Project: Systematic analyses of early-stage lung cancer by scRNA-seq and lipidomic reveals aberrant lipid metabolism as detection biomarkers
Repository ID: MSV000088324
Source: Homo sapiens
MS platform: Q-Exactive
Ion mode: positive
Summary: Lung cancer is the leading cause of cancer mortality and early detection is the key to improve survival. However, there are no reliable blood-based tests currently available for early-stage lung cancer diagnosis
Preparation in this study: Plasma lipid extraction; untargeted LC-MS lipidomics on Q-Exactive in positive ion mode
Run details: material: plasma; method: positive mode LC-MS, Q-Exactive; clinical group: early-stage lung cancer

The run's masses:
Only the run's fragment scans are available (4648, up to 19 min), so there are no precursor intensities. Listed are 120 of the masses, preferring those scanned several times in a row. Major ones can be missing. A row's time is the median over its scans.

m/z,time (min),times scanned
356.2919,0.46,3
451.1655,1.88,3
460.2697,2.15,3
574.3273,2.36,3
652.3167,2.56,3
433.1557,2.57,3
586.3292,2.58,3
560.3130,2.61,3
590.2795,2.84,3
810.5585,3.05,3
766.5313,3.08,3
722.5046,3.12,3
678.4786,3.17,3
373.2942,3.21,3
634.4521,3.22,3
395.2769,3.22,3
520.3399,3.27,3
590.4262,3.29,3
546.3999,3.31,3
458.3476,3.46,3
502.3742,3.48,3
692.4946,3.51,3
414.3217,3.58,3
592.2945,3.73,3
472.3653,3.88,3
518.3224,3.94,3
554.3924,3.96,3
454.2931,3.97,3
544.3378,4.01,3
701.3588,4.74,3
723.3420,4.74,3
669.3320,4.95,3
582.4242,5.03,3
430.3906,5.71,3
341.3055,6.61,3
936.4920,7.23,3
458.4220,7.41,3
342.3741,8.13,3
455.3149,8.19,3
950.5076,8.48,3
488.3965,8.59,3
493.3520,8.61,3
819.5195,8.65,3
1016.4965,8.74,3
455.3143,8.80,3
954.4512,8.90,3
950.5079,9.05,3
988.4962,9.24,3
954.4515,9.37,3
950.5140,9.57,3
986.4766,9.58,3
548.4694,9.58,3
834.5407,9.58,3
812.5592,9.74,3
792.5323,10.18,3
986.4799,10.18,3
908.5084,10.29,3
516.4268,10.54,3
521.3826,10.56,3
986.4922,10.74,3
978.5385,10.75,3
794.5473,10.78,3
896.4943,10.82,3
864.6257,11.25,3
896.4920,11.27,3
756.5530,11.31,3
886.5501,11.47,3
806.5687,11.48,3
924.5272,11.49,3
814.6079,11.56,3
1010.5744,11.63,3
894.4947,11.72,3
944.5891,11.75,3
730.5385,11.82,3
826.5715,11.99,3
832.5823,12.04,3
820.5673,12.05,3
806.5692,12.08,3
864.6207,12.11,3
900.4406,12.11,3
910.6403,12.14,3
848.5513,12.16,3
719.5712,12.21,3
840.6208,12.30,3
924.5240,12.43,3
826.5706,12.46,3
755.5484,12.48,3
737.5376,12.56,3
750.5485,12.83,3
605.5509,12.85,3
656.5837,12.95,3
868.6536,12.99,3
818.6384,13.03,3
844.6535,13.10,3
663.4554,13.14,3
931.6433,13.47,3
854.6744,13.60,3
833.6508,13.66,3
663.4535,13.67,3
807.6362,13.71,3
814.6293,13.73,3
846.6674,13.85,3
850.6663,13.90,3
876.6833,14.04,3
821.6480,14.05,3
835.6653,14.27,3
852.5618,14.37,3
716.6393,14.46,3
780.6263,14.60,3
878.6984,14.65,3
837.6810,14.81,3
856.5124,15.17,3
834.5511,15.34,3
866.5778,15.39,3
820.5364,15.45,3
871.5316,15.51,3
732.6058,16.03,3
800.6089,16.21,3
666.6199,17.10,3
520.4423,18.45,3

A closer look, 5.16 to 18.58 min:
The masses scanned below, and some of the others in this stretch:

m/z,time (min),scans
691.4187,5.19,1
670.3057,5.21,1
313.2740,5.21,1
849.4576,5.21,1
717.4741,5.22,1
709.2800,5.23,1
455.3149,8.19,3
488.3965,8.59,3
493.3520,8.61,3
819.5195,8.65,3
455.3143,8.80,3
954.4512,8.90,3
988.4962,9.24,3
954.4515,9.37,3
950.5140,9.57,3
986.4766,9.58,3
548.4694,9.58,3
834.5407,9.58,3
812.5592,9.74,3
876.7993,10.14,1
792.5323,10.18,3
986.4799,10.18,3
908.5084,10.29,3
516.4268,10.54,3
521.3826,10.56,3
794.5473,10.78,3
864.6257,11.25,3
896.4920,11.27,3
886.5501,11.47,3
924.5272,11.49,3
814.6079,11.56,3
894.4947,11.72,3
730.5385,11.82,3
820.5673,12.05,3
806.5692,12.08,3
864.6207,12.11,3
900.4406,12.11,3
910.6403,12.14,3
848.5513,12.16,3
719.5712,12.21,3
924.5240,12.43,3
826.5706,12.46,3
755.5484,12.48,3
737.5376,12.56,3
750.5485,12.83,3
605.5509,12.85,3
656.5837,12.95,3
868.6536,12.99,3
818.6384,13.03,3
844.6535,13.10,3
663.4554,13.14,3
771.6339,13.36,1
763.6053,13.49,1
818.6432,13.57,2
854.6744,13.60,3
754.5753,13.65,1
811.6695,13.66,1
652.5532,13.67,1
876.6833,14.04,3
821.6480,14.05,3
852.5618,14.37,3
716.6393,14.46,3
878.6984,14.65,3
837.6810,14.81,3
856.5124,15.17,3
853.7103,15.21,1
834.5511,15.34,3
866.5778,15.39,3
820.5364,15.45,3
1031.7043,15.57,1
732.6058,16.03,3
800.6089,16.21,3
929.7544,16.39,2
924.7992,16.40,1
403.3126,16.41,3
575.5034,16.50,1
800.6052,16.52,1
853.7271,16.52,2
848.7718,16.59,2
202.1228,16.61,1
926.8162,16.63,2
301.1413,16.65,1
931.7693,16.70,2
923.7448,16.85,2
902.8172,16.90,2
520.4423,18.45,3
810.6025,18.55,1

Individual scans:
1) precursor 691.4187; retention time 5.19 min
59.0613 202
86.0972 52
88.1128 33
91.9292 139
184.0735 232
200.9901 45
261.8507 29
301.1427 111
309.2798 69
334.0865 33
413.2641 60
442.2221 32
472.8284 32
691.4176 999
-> Low-mass fragments fit 88.1128 C5H14N+, 86.0972 C5H12N+, 59.0613 C2H7N2+.

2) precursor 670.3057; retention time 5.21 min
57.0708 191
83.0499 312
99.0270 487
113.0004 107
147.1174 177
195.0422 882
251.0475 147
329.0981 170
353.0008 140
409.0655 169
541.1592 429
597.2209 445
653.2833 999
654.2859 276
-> Neutral losses: NH3 to 653.2833. Low-mass fragments fit 147.1174 C11H15+, 57.0708 C4H9+.

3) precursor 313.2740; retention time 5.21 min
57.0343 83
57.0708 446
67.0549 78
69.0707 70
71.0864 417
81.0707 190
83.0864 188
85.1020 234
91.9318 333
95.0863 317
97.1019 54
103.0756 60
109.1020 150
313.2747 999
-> Probably MG 16:0, C19H38O4, as [M+H-H2O]+. Confidence 0.89.
Peak formulas, by exact mass:
- 57.0343 C3H5O+
- 57.0708 C4H9+
- 67.0549 C5H7+
- 69.0707 C5H9+
- 71.0864 C5H11+
- 81.0707 C6H9+
- 83.0864 C6H11+
- 85.1020 C6H13+
- 95.0863 C7H11+
- 97.1019 C7H13+
- 103.0756 C5H11O2+
- 109.1020 C8H13+
- 313.2747 C19H37O3+ precursor

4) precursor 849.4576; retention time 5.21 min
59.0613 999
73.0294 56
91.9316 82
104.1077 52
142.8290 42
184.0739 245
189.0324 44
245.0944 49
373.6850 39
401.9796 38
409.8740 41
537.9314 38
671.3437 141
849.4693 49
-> Low-mass fragments fit 104.1077 C5H14NO+, 73.0294 C3H5O2+, 59.0613 C2H7N2+.

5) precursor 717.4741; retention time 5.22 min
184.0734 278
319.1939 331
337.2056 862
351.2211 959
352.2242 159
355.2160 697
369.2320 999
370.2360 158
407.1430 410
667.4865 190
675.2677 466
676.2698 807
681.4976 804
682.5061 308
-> Neutral losses: HCl to 681.4976.

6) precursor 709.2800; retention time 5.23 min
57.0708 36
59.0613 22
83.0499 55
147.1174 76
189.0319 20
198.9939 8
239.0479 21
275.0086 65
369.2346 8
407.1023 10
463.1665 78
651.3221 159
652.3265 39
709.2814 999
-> Low-mass fragments fit 147.1174 C11H15+, 59.0613 C2H7N2+, 57.0708 C4H9+.

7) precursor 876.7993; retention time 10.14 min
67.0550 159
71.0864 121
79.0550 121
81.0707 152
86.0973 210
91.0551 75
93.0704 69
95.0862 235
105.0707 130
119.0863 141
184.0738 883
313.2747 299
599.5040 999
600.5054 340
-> Low-mass fragments fit 119.0863 C9H11+, 105.0707 C8H9+, 95.0862 C7H11+, 93.0704 C7H9+, 91.0551 C7H7+, 86.0973 C5H12N+, 81.0707 C6H9+, 79.0550 C6H7+, 71.0864 C5H11+, 67.0550 C5H7+.

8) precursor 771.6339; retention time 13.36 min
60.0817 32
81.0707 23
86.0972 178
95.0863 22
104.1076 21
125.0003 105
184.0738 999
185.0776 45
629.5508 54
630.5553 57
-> Level 3: SM 39:2;O2 | C44H87N2O6P | [M+H]+. Sum composition; the individual chains are not resolved.
Peak formulas, by exact mass:
- 86.0972 C5H12N+
- 125.0003 C2H6O4P+

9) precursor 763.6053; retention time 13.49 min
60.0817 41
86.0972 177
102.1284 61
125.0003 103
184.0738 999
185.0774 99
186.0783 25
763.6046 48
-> Low-mass fragments fit 102.1284 C6H16N+, 86.0972 C5H12N+.

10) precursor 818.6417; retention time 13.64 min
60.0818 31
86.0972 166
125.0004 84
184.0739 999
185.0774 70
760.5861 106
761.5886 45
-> Ion formula C47H90NNaO6P+; adduct and structure open. Another ion of the same compound would help confirm this. Confidence 0.98.
Peak formulas, by exact mass:
- 86.0972 C5H12N+

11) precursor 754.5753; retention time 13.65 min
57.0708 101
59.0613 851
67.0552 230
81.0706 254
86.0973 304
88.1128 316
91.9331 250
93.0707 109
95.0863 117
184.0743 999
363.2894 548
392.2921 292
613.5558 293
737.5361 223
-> Ion formula C43H81NO7P+; adduct and structure open. Confidence 0.99. Class: Glycerophospholipids.
Peak formulas, by exact mass:
- 57.0708 C4H9+
- 67.0552 C5H7+
- 81.0706 C6H9+
- 86.0973 C5H12N+
- 88.1128 C5H14N+
- 93.0707 C7H9+
- 95.0863 C7H11+
- 363.2894 C23H39O3+
- 392.2921 C20H43NO4P+
- 613.5558 C41H73O3+

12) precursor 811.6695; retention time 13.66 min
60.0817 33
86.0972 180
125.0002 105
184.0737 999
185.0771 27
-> SM 42:3;O2, C47H91N2O6P, [M+H]+; sphingomyelin by its class-specific fragments.
Peak formulas, by exact mass:
- 86.0972 C5H12N+
- 125.0002 C2H6O4P+

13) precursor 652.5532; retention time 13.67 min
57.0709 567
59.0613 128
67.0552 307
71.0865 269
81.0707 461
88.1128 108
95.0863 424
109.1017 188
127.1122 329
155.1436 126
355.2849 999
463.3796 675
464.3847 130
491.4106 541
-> Ion formula C39H74NO6+; adduct and structure open. Confidence 0.99. Class: Glycerolipids.
Peak formulas, by exact mass:
- 57.0709 C4H9+
- 67.0552 C5H7+
- 71.0865 C5H11+
- 81.0707 C6H9+
- 95.0863 C7H11+
- 109.1017 C8H13+
- 127.1122 C8H15O+
- 155.1436 C10H19O+
- 355.2849 C21H39O4+
- 463.3796 C29H51O4+
- 491.4106 C31H55O4+

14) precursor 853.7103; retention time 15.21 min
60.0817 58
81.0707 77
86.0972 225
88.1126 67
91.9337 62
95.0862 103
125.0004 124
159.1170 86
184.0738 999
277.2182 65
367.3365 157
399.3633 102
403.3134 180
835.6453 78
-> Low-mass fragments fit 95.0862 C7H11+, 88.1126 C5H14N+, 86.0972 C5H12N+, 81.0707 C6H9+, 60.0817 C3H10N+.

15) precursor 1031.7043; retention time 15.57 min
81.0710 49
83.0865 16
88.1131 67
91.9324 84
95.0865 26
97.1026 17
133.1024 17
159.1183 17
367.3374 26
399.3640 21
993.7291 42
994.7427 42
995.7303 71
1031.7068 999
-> Neutral losses: HCl to 995.7303. Low-mass fragments fit 159.1183 C12H15+, 133.1024 C10H13+, 97.1026 C7H13+, 95.0865 C7H11+, 88.1131 C5H14N+, 83.0865 C6H11+, 81.0710 C6H9+.

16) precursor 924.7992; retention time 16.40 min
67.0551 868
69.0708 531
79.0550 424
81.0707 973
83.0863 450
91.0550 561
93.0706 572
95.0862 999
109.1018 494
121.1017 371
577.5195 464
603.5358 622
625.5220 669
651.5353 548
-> [M+NH4]+ of TG 56:6, C59H102O6 (rule-based lipid annotation).
Peak formulas, by exact mass:
- 67.0551 C5H7+
- 69.0708 C5H9+
- 79.0550 C6H7+
- 81.0707 C6H9+
- 83.0863 C6H11+
- 91.0550 C7H7+
- 93.0706 C7H9+
- 95.0862 C7H11+
- 109.1018 C8H13+
- 121.1017 C9H13+
- 577.5195 C37H69O4+
- 603.5358 C39H71O4+
- 625.5220 C41H69O4+
- 651.5353 C43H71O4+

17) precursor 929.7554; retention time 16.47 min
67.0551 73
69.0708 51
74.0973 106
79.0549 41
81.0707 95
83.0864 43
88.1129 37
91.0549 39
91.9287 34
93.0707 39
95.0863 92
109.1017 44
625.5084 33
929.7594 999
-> Elutes with scan 16, and together they fit one molecule, C59H102O6, as [M+NH4]+ there and [M+Na]+ here. The ion is then C59H102NaO6+.
Peak formulas, by exact mass:
- 67.0551 C5H7+
- 69.0708 C5H9+
- 79.0549 C6H7+
- 81.0707 C6H9+
- 83.0864 C6H11+
- 91.0549 C7H7+
- 93.0707 C7H9+
- 95.0863 C7H11+
- 109.1017 C8H13+
- 929.7594 C59H102NaO6+ precursor

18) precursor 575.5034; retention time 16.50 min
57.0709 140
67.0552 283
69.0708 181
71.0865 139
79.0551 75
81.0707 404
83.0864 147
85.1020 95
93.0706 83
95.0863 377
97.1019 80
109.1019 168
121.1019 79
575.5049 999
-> Best ion formula, uncertain: C37H67O4+. This spectrum alone may not be enough to confirm it. Confidence 0.61.
Peak formulas, by exact mass:
- 57.0709 C4H9+
- 67.0552 C5H7+
- 69.0708 C5H9+
- 71.0865 C5H11+
- 79.0551 C6H7+
- 81.0707 C6H9+
- 83.0864 C6H11+
- 85.1020 C6H13+
- 93.0706 C7H9+
- 95.0863 C7H11+
- 97.1019 C7H13+
- 109.1019 C8H13+
- 121.1019 C9H13+
- 575.5049 C37H67O4+ precursor

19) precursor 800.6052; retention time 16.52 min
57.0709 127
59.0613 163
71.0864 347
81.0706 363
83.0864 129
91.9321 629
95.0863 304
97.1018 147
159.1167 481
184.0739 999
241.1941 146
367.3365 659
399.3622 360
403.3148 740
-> Low-mass fragments fit 97.1018 C7H13+, 95.0863 C7H11+, 83.0864 C6H11+, 81.0706 C6H9+, 71.0864 C5H11+, 59.0613 C2H7N2+, 57.0709 C4H9+.

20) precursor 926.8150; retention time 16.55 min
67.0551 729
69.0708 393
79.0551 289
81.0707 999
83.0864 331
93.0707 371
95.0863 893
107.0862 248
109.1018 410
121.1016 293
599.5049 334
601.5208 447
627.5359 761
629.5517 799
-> [M+NH4]+ of TG 56:5, C59H104O6 (rule-based lipid annotation).
Peak formulas, by exact mass:
- 67.0551 C5H7+
- 69.0708 C5H9+
- 79.0551 C6H7+
- 81.0707 C6H9+
- 83.0864 C6H11+
- 93.0707 C7H9+
- 95.0863 C7H11+
- 107.0862 C8H11+
- 109.1018 C8H13+
- 121.1016 C9H13+
- 599.5049 C39H67O4+
- 601.5208 C39H69O4+
- 627.5359 C41H71O4+
- 629.5517 C41H73O4+

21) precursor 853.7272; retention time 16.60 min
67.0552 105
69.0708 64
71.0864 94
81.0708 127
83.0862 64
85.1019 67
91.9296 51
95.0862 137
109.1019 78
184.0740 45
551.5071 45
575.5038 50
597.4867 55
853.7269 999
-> Low-mass fragments fit 109.1019 C8H13+, 95.0862 C7H11+, 85.1019 C6H13+, 83.0862 C6H11+, 81.0708 C6H9+, 71.0864 C5H11+, 69.0708 C5H9+, 67.0552 C5H7+.

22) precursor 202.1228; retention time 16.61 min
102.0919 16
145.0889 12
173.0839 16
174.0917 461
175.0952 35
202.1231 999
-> [M+H]+ of C13H15NO; best candidate, uncertain: 6-ethoxy-2,4-dimethylquinoline, CCOc1ccc2nc(C)cc(C)c2c1. Confidence 0.67.
Peak formulas, by exact mass:
- 174.0917 C11H12NO+ loss of C2H4
- 202.1231 C13H16NO+ precursor
Ranked candidates for C13H15NO [M+H]+:
- 6-ethoxy-2,4-dimethylquinoline, CCOc1ccc2nc(C)cc(C)c2c1 0.67
- none of these 0.33

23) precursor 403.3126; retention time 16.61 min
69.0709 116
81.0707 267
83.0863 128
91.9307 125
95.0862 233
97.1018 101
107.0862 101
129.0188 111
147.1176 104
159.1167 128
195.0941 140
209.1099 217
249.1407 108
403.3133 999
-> Ranked ion formulas (unconfirmed): C28H39N2+, score 0.22. Low-mass fragments fit 147.1176 C11H15+, 107.0862 C8H11+, 97.1018 C7H13+, 95.0862 C7H11+, 83.0863 C6H11+, 81.0707 C6H9+, 69.0709 C5H9+.

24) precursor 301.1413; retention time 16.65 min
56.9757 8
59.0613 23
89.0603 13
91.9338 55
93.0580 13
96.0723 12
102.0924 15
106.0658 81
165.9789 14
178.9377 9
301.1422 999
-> Best ion formula, uncertain: C16H22NaO4+. A better scan would help confirm this.

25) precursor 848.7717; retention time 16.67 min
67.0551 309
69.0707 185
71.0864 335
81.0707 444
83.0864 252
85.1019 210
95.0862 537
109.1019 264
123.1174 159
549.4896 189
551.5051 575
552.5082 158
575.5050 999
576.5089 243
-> Level 3: TG 50:2 | C53H98O6 | [M+NH4]+.
Peak formulas, by exact mass:
- 67.0551 C5H7+
- 69.0707 C5H9+
- 71.0864 C5H11+
- 81.0707 C6H9+
- 83.0864 C6H11+
- 85.1019 C6H13+
- 95.0862 C7H11+
- 109.1019 C8H13+
- 123.1174 C9H15+
- 549.4896 C35H65O4+
- 551.5051 C35H67O4+
- 575.5050 C37H67O4+

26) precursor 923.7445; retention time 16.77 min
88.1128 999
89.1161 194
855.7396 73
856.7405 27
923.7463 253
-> Ion formula C57H104KO6+; adduct and structure open. Another ion of the same compound would help confirm this. Some main peaks are unassigned, so the spectrum may be mixed.

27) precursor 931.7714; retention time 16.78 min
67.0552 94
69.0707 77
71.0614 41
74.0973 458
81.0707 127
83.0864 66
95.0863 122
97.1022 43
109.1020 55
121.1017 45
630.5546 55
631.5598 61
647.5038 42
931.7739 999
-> This mass peaks at the same time as that of scan 20, and together they fit one molecule, C59H104O6, as [M+NH4]+ there and [M+Na]+ here. That would make the ion C59H104NaO6+.

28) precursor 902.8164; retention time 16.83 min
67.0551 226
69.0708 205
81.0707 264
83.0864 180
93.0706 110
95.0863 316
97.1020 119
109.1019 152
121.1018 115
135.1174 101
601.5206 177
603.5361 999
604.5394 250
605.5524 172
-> [M+NH4]+ of TG 54:3, C57H104O6 (rule-based lipid annotation).
Peak formulas, by exact mass:
- 67.0551 C5H7+
- 69.0708 C5H9+
- 81.0707 C6H9+
- 83.0864 C6H11+
- 93.0706 C7H9+
- 95.0863 C7H11+
- 97.1020 C7H13+
- 109.1019 C8H13+
- 121.1018 C9H13+
- 135.1174 C10H15+
- 601.5206 C39H69O4+
- 603.5361 C39H71O4+
- 605.5524 C39H73O4+

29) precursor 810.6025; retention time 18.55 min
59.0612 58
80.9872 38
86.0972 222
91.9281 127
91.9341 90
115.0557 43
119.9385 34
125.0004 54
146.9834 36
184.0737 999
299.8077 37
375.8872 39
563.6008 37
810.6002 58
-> Likely formula C46H84NO8P ([M+H]+, ion C46H85NO8P+). Confidence 0.91. Class: Glycerophospholipids. A better scan would help confirm this.
Peak formulas, by exact mass:
- 86.0972 C5H12N+
- 115.0557 C9H7+
- 125.0004 C2H6O4P+
- 810.6002 C46H85NO8P+ precursor

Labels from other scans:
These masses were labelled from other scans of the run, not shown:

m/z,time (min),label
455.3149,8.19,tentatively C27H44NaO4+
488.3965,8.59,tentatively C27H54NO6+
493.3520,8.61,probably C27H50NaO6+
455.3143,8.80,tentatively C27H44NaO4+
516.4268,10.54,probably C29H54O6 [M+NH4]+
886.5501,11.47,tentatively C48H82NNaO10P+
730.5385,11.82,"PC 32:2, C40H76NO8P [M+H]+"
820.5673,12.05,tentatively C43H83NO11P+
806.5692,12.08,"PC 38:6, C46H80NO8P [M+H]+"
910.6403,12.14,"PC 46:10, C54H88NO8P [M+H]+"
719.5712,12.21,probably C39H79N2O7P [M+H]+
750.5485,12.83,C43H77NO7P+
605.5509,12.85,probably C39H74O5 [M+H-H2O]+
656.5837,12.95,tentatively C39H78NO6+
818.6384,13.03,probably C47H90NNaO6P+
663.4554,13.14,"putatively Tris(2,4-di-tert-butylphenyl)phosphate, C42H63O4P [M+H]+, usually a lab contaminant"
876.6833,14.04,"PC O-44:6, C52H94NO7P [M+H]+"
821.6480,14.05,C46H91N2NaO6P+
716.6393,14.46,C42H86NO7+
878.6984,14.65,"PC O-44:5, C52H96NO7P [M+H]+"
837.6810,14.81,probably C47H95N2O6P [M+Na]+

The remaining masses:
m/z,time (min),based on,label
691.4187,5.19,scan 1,unlabelled
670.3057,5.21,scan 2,unlabelled
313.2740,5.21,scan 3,"likely MG 16:0, C19H38O4 [M+H-H2O]+"
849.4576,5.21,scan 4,unlabelled
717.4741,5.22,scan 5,unlabelled
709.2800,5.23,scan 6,unlabelled
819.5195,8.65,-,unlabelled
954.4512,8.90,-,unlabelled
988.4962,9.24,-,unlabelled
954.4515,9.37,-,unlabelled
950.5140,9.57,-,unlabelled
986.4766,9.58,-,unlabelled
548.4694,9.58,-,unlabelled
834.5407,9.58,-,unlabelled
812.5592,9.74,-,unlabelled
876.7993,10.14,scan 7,unlabelled
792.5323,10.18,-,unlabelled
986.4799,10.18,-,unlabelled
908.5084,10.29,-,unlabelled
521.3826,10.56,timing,probably [M+Na]+ of the molecule that gives 516.4268 (C29H54O6)
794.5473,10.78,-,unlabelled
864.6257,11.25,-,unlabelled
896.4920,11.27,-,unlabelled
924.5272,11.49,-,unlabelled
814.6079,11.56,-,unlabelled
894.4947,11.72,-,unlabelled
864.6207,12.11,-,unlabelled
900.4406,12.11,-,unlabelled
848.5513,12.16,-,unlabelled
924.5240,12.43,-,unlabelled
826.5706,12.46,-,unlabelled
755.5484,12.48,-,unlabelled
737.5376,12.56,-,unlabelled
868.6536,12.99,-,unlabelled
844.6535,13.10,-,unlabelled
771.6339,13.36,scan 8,"SM 39:2;O2, C44H87N2O6P [M+H]+"
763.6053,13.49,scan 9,unlabelled
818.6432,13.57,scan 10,probably C47H90NNaO6P+
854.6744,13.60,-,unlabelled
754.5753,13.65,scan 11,C43H81NO7P+
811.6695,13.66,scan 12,"SM 42:3;O2, C47H91N2O6P [M+H]+"
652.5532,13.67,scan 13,C39H74NO6+
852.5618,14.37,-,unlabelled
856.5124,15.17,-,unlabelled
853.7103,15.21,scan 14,unlabelled
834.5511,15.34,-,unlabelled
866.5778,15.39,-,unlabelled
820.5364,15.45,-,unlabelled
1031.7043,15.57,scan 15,unlabelled
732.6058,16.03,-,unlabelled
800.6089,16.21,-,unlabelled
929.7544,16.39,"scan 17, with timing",probably [M+Na]+ of the molecule that gives 924.7992 (TG 56:6)
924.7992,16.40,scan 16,"TG 56:6, C59H102O6 [M+NH4]+"
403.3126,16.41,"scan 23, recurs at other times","unlabelled (perhaps background, or a peak's tail)"
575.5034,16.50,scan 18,tentatively C37H67O4+
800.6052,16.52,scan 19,unlabelled
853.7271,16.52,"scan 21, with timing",probably [M+Na]+ of the molecule that gives 848.7718 (TG 50:2)
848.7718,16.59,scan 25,"TG 50:2, C53H98O6 [M+NH4]+"
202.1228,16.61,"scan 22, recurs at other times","tentatively 6-ethoxy-2,4-dimethylquinoline, C13H15NO [M+H]+ (perhaps background, or a peak's tail)"
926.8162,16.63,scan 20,"TG 56:5, C59H104O6 [M+NH4]+"
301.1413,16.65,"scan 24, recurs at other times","tentatively C16H22NaO4+ (perhaps background, or a peak's tail)"
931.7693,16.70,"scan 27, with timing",probably [M+Na]+ of the molecule that gives 926.8162 (TG 56:5)
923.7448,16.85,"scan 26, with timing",probably [M+K]+ of the molecule that gives 902.8172 (TG 54:3)
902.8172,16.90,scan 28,"TG 54:3, C57H104O6 [M+NH4]+"
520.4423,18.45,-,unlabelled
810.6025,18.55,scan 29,probably C46H84NO8P [M+H]+

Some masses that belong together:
- At 10.54 min, 2 masses probably come from one molecule, C29H54O6: 516.4268 [M+NH4]+ and 521.3826 [M+Na]+.
- At 16.40 min, 2 masses probably come from one molecule, TG 56:6 (C59H102O6): 924.7992 [M+NH4]+ and 929.7544 [M+Na]+.
- At 16.59 min, 2 masses probably come from one molecule, TG 50:2 (C53H98O6): 848.7718 [M+NH4]+ and 853.7271 [M+Na]+.
- At 16.63 min, 2 masses probably come from one molecule, TG 56:5 (C59H104O6): 926.8162 [M+NH4]+ and 931.7693 [M+Na]+.
- At 16.90 min, 2 masses probably come from one molecule, TG 54:3 (C57H104O6): 902.8172 [M+NH4]+ and 923.7448 [M+K]+.